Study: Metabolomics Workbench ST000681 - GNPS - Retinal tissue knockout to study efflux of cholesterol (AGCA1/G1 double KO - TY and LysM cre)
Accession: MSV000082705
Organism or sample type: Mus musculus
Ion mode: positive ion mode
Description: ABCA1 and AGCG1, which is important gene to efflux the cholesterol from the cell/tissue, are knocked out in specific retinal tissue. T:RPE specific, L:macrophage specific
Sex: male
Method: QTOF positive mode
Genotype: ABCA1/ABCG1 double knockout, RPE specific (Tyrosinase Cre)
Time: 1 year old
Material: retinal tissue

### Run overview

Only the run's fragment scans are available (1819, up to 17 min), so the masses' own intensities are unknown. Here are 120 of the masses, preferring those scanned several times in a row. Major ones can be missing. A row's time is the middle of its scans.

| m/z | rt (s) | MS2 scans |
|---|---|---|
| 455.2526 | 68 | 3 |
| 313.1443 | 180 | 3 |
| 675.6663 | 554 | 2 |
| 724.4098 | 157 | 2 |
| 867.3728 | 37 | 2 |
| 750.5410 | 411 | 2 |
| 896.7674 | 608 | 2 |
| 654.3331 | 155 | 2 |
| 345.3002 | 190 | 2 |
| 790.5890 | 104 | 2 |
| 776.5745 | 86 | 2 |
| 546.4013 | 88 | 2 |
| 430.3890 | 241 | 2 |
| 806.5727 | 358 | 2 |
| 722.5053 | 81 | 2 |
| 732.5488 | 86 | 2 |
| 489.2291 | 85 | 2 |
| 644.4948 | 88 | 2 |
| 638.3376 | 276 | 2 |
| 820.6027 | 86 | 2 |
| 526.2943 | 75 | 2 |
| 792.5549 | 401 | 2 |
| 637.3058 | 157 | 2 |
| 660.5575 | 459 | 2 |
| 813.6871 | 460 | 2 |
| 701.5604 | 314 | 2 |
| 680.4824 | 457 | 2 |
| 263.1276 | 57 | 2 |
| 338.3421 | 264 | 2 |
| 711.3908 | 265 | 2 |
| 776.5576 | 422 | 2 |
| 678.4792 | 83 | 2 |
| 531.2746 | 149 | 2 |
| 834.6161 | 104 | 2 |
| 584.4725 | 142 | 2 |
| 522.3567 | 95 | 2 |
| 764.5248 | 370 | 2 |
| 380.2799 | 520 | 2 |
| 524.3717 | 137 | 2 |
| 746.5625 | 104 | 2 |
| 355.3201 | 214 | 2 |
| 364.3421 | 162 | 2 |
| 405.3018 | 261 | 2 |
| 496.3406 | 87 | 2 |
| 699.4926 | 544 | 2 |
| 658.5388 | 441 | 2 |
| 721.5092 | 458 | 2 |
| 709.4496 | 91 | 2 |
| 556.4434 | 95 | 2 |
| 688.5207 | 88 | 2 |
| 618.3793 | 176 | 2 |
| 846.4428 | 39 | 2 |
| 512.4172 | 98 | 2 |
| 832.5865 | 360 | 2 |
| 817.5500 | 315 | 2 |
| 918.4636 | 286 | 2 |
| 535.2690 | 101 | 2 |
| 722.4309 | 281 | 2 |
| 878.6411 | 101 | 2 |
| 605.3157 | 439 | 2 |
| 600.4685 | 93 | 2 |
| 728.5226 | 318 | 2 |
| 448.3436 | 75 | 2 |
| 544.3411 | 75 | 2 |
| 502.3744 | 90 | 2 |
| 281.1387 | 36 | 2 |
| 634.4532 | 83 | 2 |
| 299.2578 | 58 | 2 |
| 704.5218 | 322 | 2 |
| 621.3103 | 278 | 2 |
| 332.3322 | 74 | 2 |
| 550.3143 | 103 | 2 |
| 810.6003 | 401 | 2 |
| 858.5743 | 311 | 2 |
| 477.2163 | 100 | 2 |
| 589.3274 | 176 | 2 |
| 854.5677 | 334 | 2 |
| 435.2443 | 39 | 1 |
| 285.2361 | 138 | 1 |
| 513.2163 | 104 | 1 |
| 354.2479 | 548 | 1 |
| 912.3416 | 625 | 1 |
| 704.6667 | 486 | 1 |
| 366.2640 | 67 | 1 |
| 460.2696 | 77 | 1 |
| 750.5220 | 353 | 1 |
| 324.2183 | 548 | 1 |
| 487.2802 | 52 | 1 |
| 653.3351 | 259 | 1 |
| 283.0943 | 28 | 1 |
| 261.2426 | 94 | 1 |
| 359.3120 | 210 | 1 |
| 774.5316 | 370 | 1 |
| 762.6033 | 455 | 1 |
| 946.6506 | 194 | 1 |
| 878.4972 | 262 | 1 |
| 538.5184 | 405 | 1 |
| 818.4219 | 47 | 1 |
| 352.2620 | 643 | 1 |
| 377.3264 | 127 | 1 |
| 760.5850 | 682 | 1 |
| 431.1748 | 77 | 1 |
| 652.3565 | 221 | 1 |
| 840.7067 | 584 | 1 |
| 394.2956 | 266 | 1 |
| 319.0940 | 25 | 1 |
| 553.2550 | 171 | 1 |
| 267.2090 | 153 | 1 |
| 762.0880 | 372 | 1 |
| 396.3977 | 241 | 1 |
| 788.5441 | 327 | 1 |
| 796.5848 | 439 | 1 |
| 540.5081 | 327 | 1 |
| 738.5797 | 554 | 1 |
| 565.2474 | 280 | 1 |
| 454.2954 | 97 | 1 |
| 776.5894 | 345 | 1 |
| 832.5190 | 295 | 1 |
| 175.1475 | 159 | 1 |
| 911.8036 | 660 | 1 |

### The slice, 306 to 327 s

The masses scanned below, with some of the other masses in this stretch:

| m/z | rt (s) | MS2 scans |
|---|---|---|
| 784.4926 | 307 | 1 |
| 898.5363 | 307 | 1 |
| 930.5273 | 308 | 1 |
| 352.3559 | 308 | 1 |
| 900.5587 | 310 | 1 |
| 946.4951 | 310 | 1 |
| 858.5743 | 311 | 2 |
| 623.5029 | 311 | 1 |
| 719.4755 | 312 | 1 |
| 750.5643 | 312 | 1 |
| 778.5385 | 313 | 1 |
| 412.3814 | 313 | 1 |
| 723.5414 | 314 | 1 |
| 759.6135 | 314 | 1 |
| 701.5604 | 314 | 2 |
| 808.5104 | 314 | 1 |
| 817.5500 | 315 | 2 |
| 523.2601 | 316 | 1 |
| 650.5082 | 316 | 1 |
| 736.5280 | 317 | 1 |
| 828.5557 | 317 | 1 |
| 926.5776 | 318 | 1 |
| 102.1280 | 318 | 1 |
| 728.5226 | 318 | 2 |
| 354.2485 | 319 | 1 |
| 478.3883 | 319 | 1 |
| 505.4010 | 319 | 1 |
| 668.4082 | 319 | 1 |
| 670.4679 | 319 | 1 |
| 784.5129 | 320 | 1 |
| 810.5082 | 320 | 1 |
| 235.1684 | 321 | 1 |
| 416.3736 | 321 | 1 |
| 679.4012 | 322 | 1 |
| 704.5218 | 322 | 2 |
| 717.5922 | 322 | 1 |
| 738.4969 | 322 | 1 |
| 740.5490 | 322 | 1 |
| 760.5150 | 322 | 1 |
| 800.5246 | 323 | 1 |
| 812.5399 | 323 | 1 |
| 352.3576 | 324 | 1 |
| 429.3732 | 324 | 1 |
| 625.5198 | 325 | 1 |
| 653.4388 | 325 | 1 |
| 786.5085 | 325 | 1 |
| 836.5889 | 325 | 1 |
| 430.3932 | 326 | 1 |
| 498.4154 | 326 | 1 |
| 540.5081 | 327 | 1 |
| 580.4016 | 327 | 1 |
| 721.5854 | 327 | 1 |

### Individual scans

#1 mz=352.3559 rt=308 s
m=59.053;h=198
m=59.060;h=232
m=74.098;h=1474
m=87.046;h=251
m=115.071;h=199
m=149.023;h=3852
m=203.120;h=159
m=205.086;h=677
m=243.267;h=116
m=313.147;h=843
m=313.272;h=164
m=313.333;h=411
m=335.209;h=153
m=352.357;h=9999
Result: Tentative composition C23H46NO+. May be an in-source fragment.

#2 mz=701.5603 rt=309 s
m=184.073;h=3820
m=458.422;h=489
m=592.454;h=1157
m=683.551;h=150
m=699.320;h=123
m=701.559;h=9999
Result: Fragments are those of a sphingomyelin. Mass fits SM 34:2;O2, C39H77N2O6P, as [M+H]+.
Assigned peaks: 184.073 = C5H15NO4P+; 701.559 = precursor

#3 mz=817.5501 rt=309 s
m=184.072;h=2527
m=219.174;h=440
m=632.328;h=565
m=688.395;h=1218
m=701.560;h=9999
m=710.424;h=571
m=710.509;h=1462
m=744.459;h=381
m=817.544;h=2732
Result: Tentative composition C48H73N4O7+. A better scan would help confirm this. Estimated probability 0.63.
Assigned peaks: 219.174 = C15H23O+; 688.395 = C40H54N3O7+; 701.560 = C46H73N2O3+; 817.544 = precursor

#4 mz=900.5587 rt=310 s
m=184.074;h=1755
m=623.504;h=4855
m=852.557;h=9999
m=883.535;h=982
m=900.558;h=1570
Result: Tentative composition C47H83NO13P+.

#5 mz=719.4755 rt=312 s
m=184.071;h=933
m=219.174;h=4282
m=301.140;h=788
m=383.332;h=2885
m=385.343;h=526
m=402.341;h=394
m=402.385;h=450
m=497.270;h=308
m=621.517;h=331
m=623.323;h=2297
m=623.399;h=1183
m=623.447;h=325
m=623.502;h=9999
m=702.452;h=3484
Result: Neutral losses: NH3 to 702.452. Candidate ion formulas, none certain: C39H67N4O6S+ 0.09.

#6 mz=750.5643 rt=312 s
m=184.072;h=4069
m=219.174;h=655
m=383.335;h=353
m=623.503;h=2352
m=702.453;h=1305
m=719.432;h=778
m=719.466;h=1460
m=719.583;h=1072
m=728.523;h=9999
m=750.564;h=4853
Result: Tentative composition C40H81NO9P+. Some main peaks are unassigned, so the spectrum may be mixed.

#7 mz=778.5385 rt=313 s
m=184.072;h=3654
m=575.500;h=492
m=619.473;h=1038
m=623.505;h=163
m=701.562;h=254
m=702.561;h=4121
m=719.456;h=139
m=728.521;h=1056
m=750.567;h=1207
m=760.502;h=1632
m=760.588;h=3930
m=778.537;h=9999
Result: phosphatidylcholine; PC 36:6; C44H76NO8P; [M+H]+. Only the total of carbons and double bonds is known.
Assigned peaks: 184.072 = C5H15NO4P+; 575.500 = C37H67O4+; 728.521 = C40H75NO8P+ (loss of C4H2); 778.537 = precursor

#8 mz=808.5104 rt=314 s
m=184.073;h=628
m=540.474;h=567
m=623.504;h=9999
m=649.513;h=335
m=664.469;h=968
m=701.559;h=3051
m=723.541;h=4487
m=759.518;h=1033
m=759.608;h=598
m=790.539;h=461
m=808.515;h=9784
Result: Lipid: PS 38:6 (C44H74NO10P, [M+H]+).
Assigned peaks: 664.469 = C38H67NO6P+; 808.515 = precursor

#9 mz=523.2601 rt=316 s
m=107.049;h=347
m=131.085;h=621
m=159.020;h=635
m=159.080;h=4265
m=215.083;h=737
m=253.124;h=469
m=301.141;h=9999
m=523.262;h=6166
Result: Candidate ion formulas, none certain: C33H35N2O4+ 0.09.

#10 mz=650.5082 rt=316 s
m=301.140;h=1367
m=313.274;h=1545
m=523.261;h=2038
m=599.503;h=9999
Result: Candidate ion formulas, none certain: C35H73NO7P+ 0.12.

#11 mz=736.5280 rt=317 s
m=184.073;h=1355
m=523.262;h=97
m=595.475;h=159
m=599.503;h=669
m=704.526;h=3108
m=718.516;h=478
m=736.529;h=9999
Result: Tentative composition C42H75NO7P+.

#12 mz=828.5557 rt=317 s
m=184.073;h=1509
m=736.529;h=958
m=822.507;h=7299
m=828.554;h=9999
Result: Tentative composition C48H79NO8P+. A better scan would help confirm this.

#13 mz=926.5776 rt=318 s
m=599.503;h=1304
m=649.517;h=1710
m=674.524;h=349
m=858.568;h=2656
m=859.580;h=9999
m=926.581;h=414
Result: Tentative composition C49H85NO13P+.

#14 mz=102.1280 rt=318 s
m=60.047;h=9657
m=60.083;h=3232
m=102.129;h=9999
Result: Tentative composition C6H16N+.

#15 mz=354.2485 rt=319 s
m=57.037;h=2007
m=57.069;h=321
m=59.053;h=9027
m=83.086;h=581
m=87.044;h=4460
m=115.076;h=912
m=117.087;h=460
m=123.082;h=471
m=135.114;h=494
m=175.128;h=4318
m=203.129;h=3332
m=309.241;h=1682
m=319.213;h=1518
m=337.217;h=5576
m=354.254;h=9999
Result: Neutral losses: H2O + NH3 to 319.213. Low-mass fragments fit 115.076 C6H11O2+, 87.044 C4H7O2+, 83.086 C6H11+.

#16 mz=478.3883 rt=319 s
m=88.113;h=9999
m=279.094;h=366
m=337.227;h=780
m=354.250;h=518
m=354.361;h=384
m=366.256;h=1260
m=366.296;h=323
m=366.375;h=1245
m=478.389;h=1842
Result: Tentative composition C29H52NO4+. A better scan would help confirm this. Estimated probability 0.74.
Assigned peaks: 366.375 = C24H48NO+; 478.389 = precursor

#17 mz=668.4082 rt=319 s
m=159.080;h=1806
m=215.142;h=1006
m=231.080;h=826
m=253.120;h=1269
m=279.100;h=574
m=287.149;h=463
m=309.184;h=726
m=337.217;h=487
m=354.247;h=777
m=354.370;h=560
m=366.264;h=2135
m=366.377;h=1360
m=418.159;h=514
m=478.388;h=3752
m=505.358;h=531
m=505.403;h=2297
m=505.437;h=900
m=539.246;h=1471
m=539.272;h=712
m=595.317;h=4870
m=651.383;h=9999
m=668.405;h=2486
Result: Neutral losses: NH3 to 651.383. Candidate ion formulas, none certain: C32H59N3NaO10+ 0.10.

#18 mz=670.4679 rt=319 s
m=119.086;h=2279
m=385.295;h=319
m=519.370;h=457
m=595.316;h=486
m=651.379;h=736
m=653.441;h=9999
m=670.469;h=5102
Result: C40H64NO7+; most likely C40H60O7 as [M+NH4]+. No structure assigned. Estimated probability 0.77.
Assigned peaks: 119.086 = C9H11+; 519.370 = C31H51O6+; 653.441 = C40H61O7+ (loss of NH3); 670.469 = precursor

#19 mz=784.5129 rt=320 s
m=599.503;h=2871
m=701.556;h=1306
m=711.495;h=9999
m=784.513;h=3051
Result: The ion is C42H75NO10P+. Estimated probability 0.92.
Assigned peaks: 599.503 = C39H67O4+; 711.495 = C40H72O8P+ (loss of C2H3NO2); 784.513 = precursor

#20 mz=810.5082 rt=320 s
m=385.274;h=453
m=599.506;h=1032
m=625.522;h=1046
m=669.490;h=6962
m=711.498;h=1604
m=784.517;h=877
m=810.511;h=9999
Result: [M+H]+ of PE 42:11, C47H72NO8P (rule-based lipid annotation).
Assigned peaks: 669.490 = C45H65O4+; 711.498 = C47H67O5+; 810.511 = precursor

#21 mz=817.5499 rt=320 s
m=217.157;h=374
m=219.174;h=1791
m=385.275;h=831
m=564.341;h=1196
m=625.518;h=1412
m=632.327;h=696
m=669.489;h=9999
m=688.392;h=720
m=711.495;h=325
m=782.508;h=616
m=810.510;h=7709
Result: Tentative composition C48H73N4O7+. A better scan would help confirm this. Estimated probability 0.70.
Assigned peaks: 219.174 = C15H23O+; 385.275 = C25H37O3+; 564.341 = C33H46N3O5+; 688.392 = C40H54N3O7+; 782.508 = C48H68N3O6+ (loss of H2O + NH3)

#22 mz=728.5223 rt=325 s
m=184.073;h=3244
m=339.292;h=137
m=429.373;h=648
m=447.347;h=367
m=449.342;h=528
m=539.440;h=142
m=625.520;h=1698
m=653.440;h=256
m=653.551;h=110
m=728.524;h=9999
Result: Lipid: PC 32:3 (C40H74NO8P, [M+H]+).
Assigned peaks: 184.073 = C5H15NO4P+; 429.373 = C29H49O2+; 447.347 = C28H47O4+; 539.440 = C29H64O6P+; 728.524 = precursor

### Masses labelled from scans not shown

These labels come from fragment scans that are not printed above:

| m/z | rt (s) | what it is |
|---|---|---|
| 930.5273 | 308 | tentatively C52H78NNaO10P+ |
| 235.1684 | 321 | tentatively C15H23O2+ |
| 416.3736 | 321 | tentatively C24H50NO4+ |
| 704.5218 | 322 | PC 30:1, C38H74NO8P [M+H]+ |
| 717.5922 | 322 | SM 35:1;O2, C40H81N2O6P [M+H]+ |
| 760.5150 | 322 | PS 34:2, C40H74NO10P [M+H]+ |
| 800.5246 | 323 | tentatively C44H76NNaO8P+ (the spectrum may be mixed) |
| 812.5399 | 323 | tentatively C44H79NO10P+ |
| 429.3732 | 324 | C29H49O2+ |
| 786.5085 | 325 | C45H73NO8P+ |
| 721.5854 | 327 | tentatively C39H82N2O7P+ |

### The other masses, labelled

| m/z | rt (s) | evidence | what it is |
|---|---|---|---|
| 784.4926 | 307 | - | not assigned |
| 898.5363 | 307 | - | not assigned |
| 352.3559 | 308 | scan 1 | tentatively C23H46NO+ |
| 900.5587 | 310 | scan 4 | tentatively C47H83NO13P+ |
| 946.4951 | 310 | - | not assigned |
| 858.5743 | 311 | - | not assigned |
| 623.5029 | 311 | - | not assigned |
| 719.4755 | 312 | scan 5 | not assigned |
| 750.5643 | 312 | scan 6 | tentatively C40H81NO9P+ (the spectrum may be mixed) |
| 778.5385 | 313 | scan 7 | PC 36:6, C44H76NO8P [M+H]+ |
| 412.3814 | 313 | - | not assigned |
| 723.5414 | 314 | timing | probably [M+Na]+ of the molecule that gives 701.5604 (SM 34:2;O2) |
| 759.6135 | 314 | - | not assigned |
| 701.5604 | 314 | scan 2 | SM 34:2;O2, C39H77N2O6P [M+H]+ |
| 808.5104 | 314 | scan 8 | PS 38:6, C44H74NO10P [M+H]+ |
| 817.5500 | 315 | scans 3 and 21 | tentatively C48H73N4O7+ |
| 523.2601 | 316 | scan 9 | not assigned |
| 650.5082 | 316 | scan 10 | not assigned |
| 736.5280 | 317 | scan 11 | tentatively C42H75NO7P+ |
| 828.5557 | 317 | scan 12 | tentatively C48H79NO8P+ |
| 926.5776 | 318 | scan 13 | tentatively C49H85NO13P+ |
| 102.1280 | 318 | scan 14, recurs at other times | tentatively C6H16N+ (perhaps background, or a peak's tail) |
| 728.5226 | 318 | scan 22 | PC 32:3, C40H74NO8P [M+H]+ |
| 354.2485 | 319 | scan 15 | not assigned |
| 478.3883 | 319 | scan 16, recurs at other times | tentatively C29H52NO4+ (perhaps background, or a peak's tail) |
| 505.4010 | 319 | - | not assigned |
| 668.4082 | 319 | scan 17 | not assigned |
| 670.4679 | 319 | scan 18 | probably C40H60O7 [M+NH4]+ |
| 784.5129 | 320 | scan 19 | C42H75NO10P+ |
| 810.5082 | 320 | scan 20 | PE 42:11, C47H72NO8P [M+H]+ |
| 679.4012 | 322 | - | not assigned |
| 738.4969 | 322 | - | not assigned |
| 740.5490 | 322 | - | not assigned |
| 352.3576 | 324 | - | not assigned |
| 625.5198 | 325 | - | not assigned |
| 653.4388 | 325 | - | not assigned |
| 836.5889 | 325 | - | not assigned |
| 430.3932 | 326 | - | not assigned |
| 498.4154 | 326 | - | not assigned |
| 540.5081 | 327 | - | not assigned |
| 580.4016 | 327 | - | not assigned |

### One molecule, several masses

- At 314 s, 2 masses probably come from one molecule, SM 34:2;O2 (C39H77N2O6P): 701.5604 [M+H]+ and 723.5414 [M+Na]+.